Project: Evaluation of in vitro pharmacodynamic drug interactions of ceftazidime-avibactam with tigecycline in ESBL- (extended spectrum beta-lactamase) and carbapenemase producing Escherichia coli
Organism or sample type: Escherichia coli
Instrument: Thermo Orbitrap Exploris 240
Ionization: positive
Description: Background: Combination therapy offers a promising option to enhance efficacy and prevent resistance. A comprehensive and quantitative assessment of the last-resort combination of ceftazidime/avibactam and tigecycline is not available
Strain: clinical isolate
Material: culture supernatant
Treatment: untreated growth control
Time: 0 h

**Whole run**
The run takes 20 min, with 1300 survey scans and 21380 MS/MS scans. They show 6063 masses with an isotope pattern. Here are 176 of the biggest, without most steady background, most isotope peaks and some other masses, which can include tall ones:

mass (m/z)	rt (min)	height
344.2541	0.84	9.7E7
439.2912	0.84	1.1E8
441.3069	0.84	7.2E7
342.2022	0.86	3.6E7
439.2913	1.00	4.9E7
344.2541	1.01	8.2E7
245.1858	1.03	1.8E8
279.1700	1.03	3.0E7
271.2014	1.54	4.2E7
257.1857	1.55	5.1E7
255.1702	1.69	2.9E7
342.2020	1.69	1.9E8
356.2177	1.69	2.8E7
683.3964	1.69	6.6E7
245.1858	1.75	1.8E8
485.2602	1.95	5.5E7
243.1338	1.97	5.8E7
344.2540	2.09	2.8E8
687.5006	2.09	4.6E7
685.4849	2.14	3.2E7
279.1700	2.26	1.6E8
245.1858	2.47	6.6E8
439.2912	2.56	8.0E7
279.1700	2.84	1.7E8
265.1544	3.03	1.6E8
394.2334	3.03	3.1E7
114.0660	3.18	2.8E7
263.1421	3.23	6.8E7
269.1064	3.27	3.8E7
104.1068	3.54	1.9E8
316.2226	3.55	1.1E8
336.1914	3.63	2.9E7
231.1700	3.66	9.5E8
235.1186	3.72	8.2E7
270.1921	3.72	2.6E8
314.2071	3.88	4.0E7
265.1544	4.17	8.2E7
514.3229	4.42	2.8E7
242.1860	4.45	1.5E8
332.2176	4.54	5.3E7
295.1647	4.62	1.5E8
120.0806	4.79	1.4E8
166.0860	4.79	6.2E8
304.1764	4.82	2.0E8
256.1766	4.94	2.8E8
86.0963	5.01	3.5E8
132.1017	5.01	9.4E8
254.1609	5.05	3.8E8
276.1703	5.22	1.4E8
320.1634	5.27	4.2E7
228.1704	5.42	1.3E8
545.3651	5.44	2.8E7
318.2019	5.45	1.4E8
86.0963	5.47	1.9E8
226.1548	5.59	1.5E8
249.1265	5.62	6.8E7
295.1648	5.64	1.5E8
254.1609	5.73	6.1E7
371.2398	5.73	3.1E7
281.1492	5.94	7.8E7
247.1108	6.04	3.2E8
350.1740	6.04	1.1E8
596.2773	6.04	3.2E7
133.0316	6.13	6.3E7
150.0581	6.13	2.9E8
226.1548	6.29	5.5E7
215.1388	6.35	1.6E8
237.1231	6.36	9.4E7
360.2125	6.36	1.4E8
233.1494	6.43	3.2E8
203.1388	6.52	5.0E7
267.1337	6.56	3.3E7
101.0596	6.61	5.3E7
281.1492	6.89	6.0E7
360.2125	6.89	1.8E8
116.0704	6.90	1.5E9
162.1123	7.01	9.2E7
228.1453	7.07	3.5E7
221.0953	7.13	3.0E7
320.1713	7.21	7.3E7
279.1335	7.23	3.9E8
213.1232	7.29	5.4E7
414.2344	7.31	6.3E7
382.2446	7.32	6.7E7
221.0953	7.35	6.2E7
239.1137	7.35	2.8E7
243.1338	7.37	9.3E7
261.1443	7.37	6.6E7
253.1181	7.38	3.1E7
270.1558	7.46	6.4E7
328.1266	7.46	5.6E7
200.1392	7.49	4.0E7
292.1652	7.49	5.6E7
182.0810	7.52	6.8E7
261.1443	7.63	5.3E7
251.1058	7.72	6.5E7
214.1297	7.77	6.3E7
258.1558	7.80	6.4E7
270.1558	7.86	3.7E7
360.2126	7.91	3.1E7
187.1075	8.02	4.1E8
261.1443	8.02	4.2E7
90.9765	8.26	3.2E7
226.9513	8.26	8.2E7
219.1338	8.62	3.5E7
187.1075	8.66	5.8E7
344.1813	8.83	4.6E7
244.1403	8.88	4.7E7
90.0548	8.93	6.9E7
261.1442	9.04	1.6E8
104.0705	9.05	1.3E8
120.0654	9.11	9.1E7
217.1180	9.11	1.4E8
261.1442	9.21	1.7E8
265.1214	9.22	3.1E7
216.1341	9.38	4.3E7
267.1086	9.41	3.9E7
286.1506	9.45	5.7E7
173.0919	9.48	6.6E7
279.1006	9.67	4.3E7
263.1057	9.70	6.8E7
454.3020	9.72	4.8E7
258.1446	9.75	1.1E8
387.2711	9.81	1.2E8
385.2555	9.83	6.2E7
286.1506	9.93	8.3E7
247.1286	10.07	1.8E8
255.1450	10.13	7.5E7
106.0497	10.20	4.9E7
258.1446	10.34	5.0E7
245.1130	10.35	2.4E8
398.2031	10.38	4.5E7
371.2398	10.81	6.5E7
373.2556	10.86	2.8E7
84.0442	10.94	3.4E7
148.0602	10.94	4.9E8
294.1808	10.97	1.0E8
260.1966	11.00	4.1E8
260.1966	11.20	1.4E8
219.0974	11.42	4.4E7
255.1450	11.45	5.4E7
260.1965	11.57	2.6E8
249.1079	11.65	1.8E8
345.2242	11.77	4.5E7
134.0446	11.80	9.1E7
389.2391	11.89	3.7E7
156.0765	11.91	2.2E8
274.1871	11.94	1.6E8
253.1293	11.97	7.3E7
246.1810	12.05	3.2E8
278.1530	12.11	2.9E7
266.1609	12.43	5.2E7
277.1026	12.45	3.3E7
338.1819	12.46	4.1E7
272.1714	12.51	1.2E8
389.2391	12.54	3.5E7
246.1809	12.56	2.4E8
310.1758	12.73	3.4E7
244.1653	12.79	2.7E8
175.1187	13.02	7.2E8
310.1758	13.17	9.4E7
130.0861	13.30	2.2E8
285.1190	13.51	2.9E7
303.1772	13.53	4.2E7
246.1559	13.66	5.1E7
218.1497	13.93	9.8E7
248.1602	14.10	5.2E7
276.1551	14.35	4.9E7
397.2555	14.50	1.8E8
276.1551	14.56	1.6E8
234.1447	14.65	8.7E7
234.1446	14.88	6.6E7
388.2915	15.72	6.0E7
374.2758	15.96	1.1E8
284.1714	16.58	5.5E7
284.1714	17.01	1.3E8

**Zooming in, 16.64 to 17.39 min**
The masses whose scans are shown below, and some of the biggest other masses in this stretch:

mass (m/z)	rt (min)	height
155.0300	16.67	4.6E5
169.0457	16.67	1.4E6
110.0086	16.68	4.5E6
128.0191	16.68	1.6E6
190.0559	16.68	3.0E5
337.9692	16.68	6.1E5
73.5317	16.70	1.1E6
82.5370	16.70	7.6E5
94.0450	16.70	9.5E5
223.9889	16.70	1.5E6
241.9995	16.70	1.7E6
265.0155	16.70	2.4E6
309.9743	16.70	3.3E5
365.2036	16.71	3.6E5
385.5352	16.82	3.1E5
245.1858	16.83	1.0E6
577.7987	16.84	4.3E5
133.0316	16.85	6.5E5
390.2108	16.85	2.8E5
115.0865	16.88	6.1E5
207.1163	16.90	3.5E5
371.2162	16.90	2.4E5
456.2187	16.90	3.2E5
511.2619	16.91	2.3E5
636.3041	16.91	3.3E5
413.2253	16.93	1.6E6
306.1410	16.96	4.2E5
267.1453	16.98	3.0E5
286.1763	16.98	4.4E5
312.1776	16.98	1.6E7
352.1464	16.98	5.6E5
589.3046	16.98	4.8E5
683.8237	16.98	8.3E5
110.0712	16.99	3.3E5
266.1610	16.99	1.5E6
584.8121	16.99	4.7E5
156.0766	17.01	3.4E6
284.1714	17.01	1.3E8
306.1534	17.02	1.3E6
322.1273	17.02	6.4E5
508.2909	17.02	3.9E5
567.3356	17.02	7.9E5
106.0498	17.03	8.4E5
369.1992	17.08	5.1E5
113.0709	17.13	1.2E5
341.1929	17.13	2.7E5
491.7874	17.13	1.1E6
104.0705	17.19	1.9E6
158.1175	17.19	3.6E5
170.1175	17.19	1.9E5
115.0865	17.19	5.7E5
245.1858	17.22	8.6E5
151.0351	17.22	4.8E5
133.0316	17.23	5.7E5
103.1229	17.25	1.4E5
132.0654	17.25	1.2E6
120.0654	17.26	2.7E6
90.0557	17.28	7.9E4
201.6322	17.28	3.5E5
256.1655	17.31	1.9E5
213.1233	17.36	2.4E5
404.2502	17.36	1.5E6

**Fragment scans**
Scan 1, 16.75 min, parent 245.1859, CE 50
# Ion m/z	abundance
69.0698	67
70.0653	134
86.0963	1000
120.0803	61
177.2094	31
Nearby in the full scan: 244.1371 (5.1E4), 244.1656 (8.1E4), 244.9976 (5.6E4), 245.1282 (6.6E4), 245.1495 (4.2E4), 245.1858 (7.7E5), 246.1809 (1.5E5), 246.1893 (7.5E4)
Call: Tentatively H-Leu-Ile-OH, CCC(C)C(NC(=O)C(N)CC(C)C)C(=O)O or a related isomer (C12H24N2O3, [M+H]+). (p = 0.57). Class: Carboxylic acids and derivatives.
Peak assignments:
  m/z 120.0803 C8H10N+
  m/z 86.0963 C5H12N+
  m/z 70.0653 C4H8N+
  m/z 69.0698 C5H9+

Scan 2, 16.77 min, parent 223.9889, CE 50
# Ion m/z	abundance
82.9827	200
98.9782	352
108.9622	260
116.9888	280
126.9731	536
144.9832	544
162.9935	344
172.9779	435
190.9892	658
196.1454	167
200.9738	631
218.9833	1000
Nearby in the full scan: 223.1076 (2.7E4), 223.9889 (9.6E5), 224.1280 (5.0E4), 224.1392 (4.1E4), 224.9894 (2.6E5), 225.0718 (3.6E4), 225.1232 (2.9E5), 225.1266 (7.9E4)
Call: Likely inorganic or metal-containing ion. (p = 0.80)

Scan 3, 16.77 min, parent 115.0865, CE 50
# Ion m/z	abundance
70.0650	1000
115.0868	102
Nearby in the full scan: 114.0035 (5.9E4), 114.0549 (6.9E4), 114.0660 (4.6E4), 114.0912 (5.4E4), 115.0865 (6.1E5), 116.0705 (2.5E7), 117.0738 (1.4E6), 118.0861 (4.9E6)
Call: The ion is C5H11N2O+. (p = 1.00). Class: Carboxylic acids and derivatives.
Peak assignments:
  m/z 115.0868 precursor
  m/z 70.0650 C4H8N+ (loss of CH3NO)

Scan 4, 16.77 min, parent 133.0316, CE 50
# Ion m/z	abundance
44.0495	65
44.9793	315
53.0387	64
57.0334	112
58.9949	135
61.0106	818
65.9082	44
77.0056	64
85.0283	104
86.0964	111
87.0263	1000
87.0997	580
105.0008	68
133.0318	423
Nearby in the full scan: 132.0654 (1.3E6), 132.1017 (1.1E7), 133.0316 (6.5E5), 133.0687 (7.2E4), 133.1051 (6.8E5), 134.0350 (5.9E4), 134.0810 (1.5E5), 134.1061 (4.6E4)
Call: Precursor loses CH2O2 to 87.0263. By mass alone: 85.0283 C4H5O2+, 57.0334 C3H5O+, 53.0387 C4H5+. No confident formula. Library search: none. The spectrum may be mixed.

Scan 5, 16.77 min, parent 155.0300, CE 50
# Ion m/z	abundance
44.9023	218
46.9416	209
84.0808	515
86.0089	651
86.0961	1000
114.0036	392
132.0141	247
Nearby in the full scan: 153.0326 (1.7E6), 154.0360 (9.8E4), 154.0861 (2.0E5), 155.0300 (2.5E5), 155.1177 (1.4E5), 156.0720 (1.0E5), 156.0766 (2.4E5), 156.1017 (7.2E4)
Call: No confident formula. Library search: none.

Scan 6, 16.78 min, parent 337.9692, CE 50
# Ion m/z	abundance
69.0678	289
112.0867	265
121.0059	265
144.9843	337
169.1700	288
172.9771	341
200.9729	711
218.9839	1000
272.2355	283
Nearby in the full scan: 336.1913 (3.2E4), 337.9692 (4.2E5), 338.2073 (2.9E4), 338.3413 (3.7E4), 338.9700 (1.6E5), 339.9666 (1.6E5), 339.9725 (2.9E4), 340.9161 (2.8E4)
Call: Likely inorganic or metal-containing ion. A better scan would help confirm this. (p = 0.78)

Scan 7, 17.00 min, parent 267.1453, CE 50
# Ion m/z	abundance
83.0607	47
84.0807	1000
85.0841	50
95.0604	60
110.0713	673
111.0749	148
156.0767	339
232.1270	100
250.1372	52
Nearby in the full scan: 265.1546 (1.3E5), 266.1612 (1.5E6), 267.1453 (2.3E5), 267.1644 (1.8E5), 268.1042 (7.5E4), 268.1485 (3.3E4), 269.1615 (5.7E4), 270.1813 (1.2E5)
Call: Ion C12H19N4O3+, likely [M+H]+ of C12H18N4O3; structure open. (p = 0.95). Class: Carboxylic acids and derivatives.
Candidates for C12H18N4O3 [M+H]+, with the chance of each:
  O=C(O)C(Cc1cnc[nH]1)NC(=O)C1CCCCN1 (in silico): 0.19
  something else: 0.81
Peak assignments:
  m/z 156.0767 C6H10N3O2+
  m/z 110.0713 C5H8N3+
  m/z 95.0604 C5H7N2+
  m/z 84.0807 C5H10N+
  m/z 83.0607 C4H7N2+

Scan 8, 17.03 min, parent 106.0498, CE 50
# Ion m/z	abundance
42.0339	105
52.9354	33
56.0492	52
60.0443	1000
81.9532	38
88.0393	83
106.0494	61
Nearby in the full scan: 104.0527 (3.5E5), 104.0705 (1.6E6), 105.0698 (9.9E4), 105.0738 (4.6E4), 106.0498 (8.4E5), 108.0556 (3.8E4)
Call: Ion C3H8NO3+, likely [M+H]+ of C3H7NO3; structure open. (p = 0.99). Class: Carboxylic acids and derivatives.
Candidates for C3H7NO3 [M+H]+, with the chance of each:
  SERINE, NC(CO)C(=O)O: 0.12
  [(1S)-1-carboxyethyl]-oxidoazanium, CC([NH2+][O-])C(=O)O: 0.08
  something else: 0.80
Peak assignments:
  m/z 106.0494 precursor
  m/z 88.0393 C3H6NO2+ (loss of H2O)
  m/z 60.0443 C2H6NO+ (loss of CH2O2)
  m/z 42.0339 C2H4N+ (loss of CH2O2 + H2O)

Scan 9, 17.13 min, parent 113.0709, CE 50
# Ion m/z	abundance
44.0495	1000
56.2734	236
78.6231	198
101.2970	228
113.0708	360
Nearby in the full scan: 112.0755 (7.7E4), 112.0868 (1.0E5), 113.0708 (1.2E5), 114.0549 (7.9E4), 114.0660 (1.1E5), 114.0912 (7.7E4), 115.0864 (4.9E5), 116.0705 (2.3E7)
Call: Ion C5H9N2O+, likely [M+H]+ of C5H8N2O; structure open. A better scan would help confirm this. (p = 0.80).
Candidates for C5H8N2O [M+H]+, with the chance of each:
  2,4-dimethyl-1,2-dihydroimidazol-5-one, CC1=NC(C)NC1=O: 0.21
  1,2-dimethylimidazol-4-ol, Cc1nc(O)cn1C: 0.06
  something else: 0.73
Peak assignments:
  m/z 113.0708 precursor
  m/z 44.0495 C2H6N+ (loss of C3H3NO)

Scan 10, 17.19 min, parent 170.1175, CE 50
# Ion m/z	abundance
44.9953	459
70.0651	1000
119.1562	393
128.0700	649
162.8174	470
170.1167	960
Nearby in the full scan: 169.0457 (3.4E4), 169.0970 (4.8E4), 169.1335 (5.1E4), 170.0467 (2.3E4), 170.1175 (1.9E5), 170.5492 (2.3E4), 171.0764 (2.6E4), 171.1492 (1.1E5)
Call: Ion C9H16NO2+, likely [M+H]+ of C9H15NO2; structure open. (p = 0.80).
Peak assignments:
  m/z 170.1167 precursor
  m/z 128.0700 C6H10NO2+ (loss of C3H6)
  m/z 70.0651 C4H8N+

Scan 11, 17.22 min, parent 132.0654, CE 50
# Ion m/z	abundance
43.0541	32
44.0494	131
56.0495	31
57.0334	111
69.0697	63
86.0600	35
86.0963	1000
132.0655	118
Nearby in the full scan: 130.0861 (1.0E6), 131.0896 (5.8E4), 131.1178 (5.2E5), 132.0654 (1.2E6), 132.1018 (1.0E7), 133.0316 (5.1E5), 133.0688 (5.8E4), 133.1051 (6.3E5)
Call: The ion is C5H10NO3+. Some main peaks are unassigned, so the spectrum may be mixed. The spectrum may be mixed.

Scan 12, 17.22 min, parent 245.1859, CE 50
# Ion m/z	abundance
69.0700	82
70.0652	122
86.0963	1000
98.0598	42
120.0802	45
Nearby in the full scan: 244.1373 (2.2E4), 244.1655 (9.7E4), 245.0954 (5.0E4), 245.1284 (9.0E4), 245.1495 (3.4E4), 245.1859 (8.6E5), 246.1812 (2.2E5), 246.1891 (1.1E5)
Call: Tentatively H-Leu-Ile-OH, CCC(C)C(NC(=O)C(N)CC(C)C)C(=O)O or a related isomer (C12H24N2O3, [M+H]+). (p = 0.57). Class: Carboxylic acids and derivatives.
Peak assignments:
  m/z 120.0802 C8H10N+
  m/z 98.0598 C5H8NO+
  m/z 86.0963 C5H12N+
  m/z 70.0652 C4H8N+
  m/z 69.0700 C5H9+

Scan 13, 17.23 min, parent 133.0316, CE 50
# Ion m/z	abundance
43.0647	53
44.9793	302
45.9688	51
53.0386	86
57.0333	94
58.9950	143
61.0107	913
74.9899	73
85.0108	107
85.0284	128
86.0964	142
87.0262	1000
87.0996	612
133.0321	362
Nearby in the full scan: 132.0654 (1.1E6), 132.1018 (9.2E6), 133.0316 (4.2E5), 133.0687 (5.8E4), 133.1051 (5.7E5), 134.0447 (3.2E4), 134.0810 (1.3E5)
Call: Precursor loses CH2O2 to 87.0262. By mass alone: 85.0284 C4H5O2+, 57.0333 C3H5O+, 53.0386 C4H5+. No confident formula. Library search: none. The spectrum may be mixed.

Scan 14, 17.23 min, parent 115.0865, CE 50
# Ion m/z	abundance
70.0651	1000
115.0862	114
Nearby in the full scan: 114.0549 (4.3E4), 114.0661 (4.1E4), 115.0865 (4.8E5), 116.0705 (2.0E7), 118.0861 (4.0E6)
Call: The ion is C5H11N2O+. (p = 1.00). Class: Carboxylic acids and derivatives.
Peak assignments:
  m/z 115.0862 precursor
  m/z 70.0651 C4H8N+ (loss of CH3NO)

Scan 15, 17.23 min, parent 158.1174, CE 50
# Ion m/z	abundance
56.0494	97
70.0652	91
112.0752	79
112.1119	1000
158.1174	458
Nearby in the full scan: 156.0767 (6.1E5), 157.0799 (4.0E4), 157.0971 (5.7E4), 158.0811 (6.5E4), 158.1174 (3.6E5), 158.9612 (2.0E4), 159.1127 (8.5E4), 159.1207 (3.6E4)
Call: Ion C8H16NO2+, likely [M+H]+ of C8H15NO2; structure open. (p = 0.88). Class: Carboxylic acids and derivatives.
Peak assignments:
  m/z 158.1174 precursor
  m/z 112.1119 C7H14N+ (loss of CH2O2)
  m/z 112.0752 C6H10NO+ (loss of C2H6O)
  m/z 70.0652 C4H8N+ (loss of C4H8O2)
  m/z 56.0494 C3H6N+

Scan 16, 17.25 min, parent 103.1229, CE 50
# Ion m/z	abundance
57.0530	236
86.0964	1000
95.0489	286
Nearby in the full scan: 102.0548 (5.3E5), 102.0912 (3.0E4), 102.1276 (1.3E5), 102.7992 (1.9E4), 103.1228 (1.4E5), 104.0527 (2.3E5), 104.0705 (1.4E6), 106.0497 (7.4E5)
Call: [M+H]+ of C5H14N2, probably Cadaverine, NCCCCCN. (p = 0.81). Class: Organonitrogen compounds.
Candidates for C5H14N2 [M+H]+, with the chance of each:
  Cadaverine, NCCCCCN: 0.81
  something else: 0.19
Peak assignments:
  m/z 86.0964 C5H12N+ (loss of NH3)

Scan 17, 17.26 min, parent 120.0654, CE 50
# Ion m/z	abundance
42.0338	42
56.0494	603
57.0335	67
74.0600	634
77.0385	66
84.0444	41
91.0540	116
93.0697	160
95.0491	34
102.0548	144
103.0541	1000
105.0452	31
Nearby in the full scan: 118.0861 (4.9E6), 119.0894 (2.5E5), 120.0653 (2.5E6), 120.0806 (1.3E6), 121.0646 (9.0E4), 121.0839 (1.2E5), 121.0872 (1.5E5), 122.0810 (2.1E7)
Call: The ion is C4H10NO3+. (p = 1.00). Class: Carboxylic acids and derivatives.
Peak assignments:
  m/z 102.0548 C4H8NO2+ (loss of H2O)
  m/z 84.0444 C4H6NO+ (loss of 2 H2O)
  m/z 74.0600 C3H8NO+ (loss of CH2O2)
  m/z 57.0335 C3H5O+ (loss of CH5NO2)
  m/z 56.0494 C3H6N+ (loss of CH2O2 + H2O)
  m/z 42.0338 C2H4N+ (loss of C2H6O3)

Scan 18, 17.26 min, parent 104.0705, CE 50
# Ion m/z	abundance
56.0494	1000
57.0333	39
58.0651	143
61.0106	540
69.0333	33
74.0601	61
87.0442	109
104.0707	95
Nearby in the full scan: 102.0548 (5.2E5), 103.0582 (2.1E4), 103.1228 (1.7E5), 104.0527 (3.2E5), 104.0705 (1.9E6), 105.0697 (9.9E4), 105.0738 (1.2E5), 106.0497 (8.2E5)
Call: Ion C4H10NO2+, likely [M+H]+ of C4H9NO2; structure open. (p = 0.86).
Candidates for C4H9NO2 [M+H]+, with the chance of each:
  (3-aminooxetan-3-yl)methanol, NC1(CO)COC1: 0.11
  something else: 0.89
Peak assignments:
  m/z 104.0707 precursor
  m/z 87.0442 C4H7O2+ (loss of NH3)
  m/z 74.0601 C3H8NO+ (loss of CH2O)
  m/z 58.0651 C3H8N+ (loss of CH2O2)
  m/z 56.0494 C3H6N+ (loss of CH4O2)

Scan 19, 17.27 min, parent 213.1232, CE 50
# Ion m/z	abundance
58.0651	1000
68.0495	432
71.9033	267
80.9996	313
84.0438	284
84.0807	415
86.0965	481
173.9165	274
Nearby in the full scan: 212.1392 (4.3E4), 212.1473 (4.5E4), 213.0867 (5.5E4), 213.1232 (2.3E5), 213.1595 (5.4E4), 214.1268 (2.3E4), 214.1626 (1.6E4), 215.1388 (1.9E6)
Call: Ion C10H17N2O3+, likely [M+H]+ of C10H16N2O3; structure open. (p = 0.73).
Peak assignments:
  m/z 86.0965 C5H12N+
  m/z 84.0807 C5H10N+
  m/z 84.0438 C4H6NO+
  m/z 68.0495 C4H6N+
  m/z 58.0651 C3H8N+

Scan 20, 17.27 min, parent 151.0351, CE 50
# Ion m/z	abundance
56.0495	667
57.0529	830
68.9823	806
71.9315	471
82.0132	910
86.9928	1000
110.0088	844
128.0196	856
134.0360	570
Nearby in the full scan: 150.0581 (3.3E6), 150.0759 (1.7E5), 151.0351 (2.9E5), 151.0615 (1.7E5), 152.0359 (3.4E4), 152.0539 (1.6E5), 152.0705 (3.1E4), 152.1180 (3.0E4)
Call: Reads as magnesium adduct ion (MgC5H7N2O2+). (p = 0.52)

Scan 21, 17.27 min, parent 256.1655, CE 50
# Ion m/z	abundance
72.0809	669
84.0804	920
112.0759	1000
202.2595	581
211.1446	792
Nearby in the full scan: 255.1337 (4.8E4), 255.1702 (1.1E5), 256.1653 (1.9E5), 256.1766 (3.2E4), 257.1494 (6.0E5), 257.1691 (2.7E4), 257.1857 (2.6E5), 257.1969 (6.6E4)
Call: Ion formula probably C12H22N3O3+. (p = 0.59).
Peak assignments:
  m/z 211.1446 C11H19N2O2+ (loss of CH3NO)
  m/z 112.0759 C6H10NO+
  m/z 84.0804 C5H10N+
  m/z 72.0809 C4H10N+

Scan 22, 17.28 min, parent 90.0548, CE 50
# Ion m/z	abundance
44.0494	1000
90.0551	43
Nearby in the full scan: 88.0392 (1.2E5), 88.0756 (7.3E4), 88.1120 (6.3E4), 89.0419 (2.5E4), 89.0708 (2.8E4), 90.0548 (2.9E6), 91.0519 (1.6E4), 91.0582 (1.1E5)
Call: Tentatively Alanine, CC(N)C(=O)O (C3H7NO2, [M+H]+). (p = 0.51). Class: Carboxylic acids and derivatives.
Candidates for C3H7NO2 [M+H]+, with the chance of each:
  Alanine, CC(N)C(=O)O: 0.51
  Sarcosine, CNCC(=O)O: 0.13
  something else: 0.36
Peak assignments:
  m/z 90.0551 precursor
  m/z 44.0494 C2H6N+ (loss of CH2O2)

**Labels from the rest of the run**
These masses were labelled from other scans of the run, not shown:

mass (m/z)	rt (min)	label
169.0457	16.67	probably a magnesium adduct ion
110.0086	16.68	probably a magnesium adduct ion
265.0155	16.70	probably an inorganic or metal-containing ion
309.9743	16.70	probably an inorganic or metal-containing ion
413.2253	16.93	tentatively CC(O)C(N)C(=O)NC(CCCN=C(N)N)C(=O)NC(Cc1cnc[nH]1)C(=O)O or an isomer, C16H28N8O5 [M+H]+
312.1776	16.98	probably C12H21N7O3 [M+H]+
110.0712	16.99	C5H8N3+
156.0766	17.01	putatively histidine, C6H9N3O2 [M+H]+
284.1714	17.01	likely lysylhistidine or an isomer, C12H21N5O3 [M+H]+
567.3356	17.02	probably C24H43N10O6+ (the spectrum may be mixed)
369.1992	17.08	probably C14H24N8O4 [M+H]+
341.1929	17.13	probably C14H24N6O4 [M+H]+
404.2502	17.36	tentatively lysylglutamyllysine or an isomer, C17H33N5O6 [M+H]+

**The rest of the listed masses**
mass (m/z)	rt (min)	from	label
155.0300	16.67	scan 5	unassigned
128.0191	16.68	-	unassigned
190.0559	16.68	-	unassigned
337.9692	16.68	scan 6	probably an inorganic or metal-containing ion
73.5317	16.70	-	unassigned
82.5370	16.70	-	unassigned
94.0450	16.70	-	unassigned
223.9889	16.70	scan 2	probably an inorganic or metal-containing ion
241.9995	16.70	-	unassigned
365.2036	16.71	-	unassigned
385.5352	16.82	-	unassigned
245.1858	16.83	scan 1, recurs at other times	tentatively H-Leu-Ile-OH or an isomer, C12H24N2O3 [M+H]+ (perhaps background, or a peak's tail)
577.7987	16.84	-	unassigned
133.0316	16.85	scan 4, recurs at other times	unassigned (perhaps background, or a peak's tail)
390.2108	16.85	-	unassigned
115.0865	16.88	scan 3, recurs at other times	C5H11N2O+ (perhaps background, or a peak's tail)
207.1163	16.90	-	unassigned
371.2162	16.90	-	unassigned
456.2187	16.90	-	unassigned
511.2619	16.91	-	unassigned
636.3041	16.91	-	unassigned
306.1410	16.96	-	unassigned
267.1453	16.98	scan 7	probably C12H18N4O3 [M+H]+
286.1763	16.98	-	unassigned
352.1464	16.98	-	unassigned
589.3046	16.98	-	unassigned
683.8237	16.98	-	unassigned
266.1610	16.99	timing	probably [M+H-H2O]+ of the molecule that gives 284.1714 (likely lysylhistidine or an isomer)
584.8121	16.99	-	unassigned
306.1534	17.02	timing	probably [M+Na]+ of the molecule that gives 284.1714 (likely lysylhistidine or an isomer)
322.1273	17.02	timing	probably [M+K]+ of the molecule that gives 284.1714 (likely lysylhistidine or an isomer)
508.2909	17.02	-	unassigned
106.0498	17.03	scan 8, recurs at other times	probably C3H7NO3 [M+H]+ (perhaps background, or a peak's tail)
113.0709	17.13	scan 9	probably C5H8N2O [M+H]+
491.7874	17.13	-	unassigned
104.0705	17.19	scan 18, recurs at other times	probably C4H9NO2 [M+H]+ (perhaps background, or a peak's tail)
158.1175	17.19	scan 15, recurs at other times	probably C8H15NO2 [M+H]+ (perhaps background, or a peak's tail)
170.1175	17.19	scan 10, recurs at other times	probably C9H15NO2 [M+H]+ (perhaps background, or a peak's tail)
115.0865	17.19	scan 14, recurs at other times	C5H11N2O+ (perhaps background, or a peak's tail)
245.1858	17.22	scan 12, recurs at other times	tentatively H-Leu-Ile-OH or an isomer, C12H24N2O3 [M+H]+ (perhaps background, or a peak's tail)
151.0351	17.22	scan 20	probably a magnesium adduct ion
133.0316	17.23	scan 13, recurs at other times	unassigned (perhaps background, or a peak's tail)
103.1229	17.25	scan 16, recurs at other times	likely Cadaverine, C5H14N2 [M+H]+ (perhaps background, or a peak's tail)
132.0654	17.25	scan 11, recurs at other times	probably C5H10NO3+ (the spectrum may be mixed) (perhaps background, or a peak's tail)
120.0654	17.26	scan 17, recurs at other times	C4H10NO3+ (perhaps background, or a peak's tail)
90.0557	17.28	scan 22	tentatively Alanine, C3H7NO2 [M+H]+
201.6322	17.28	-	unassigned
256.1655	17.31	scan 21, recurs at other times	tentatively C12H22N3O3+ (perhaps background, or a peak's tail)
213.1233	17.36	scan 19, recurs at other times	probably C10H16N2O3 [M+H]+ (perhaps background, or a peak's tail)

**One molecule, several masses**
- At 17.01 min, 4 masses probably come from one molecule, likely lysylhistidine or an isomer (C12H21N5O3): 284.1714 [M+H]+, 306.1534 [M+Na]+, 322.1273 [M+K]+ and 266.1610 [M+H-H2O]+.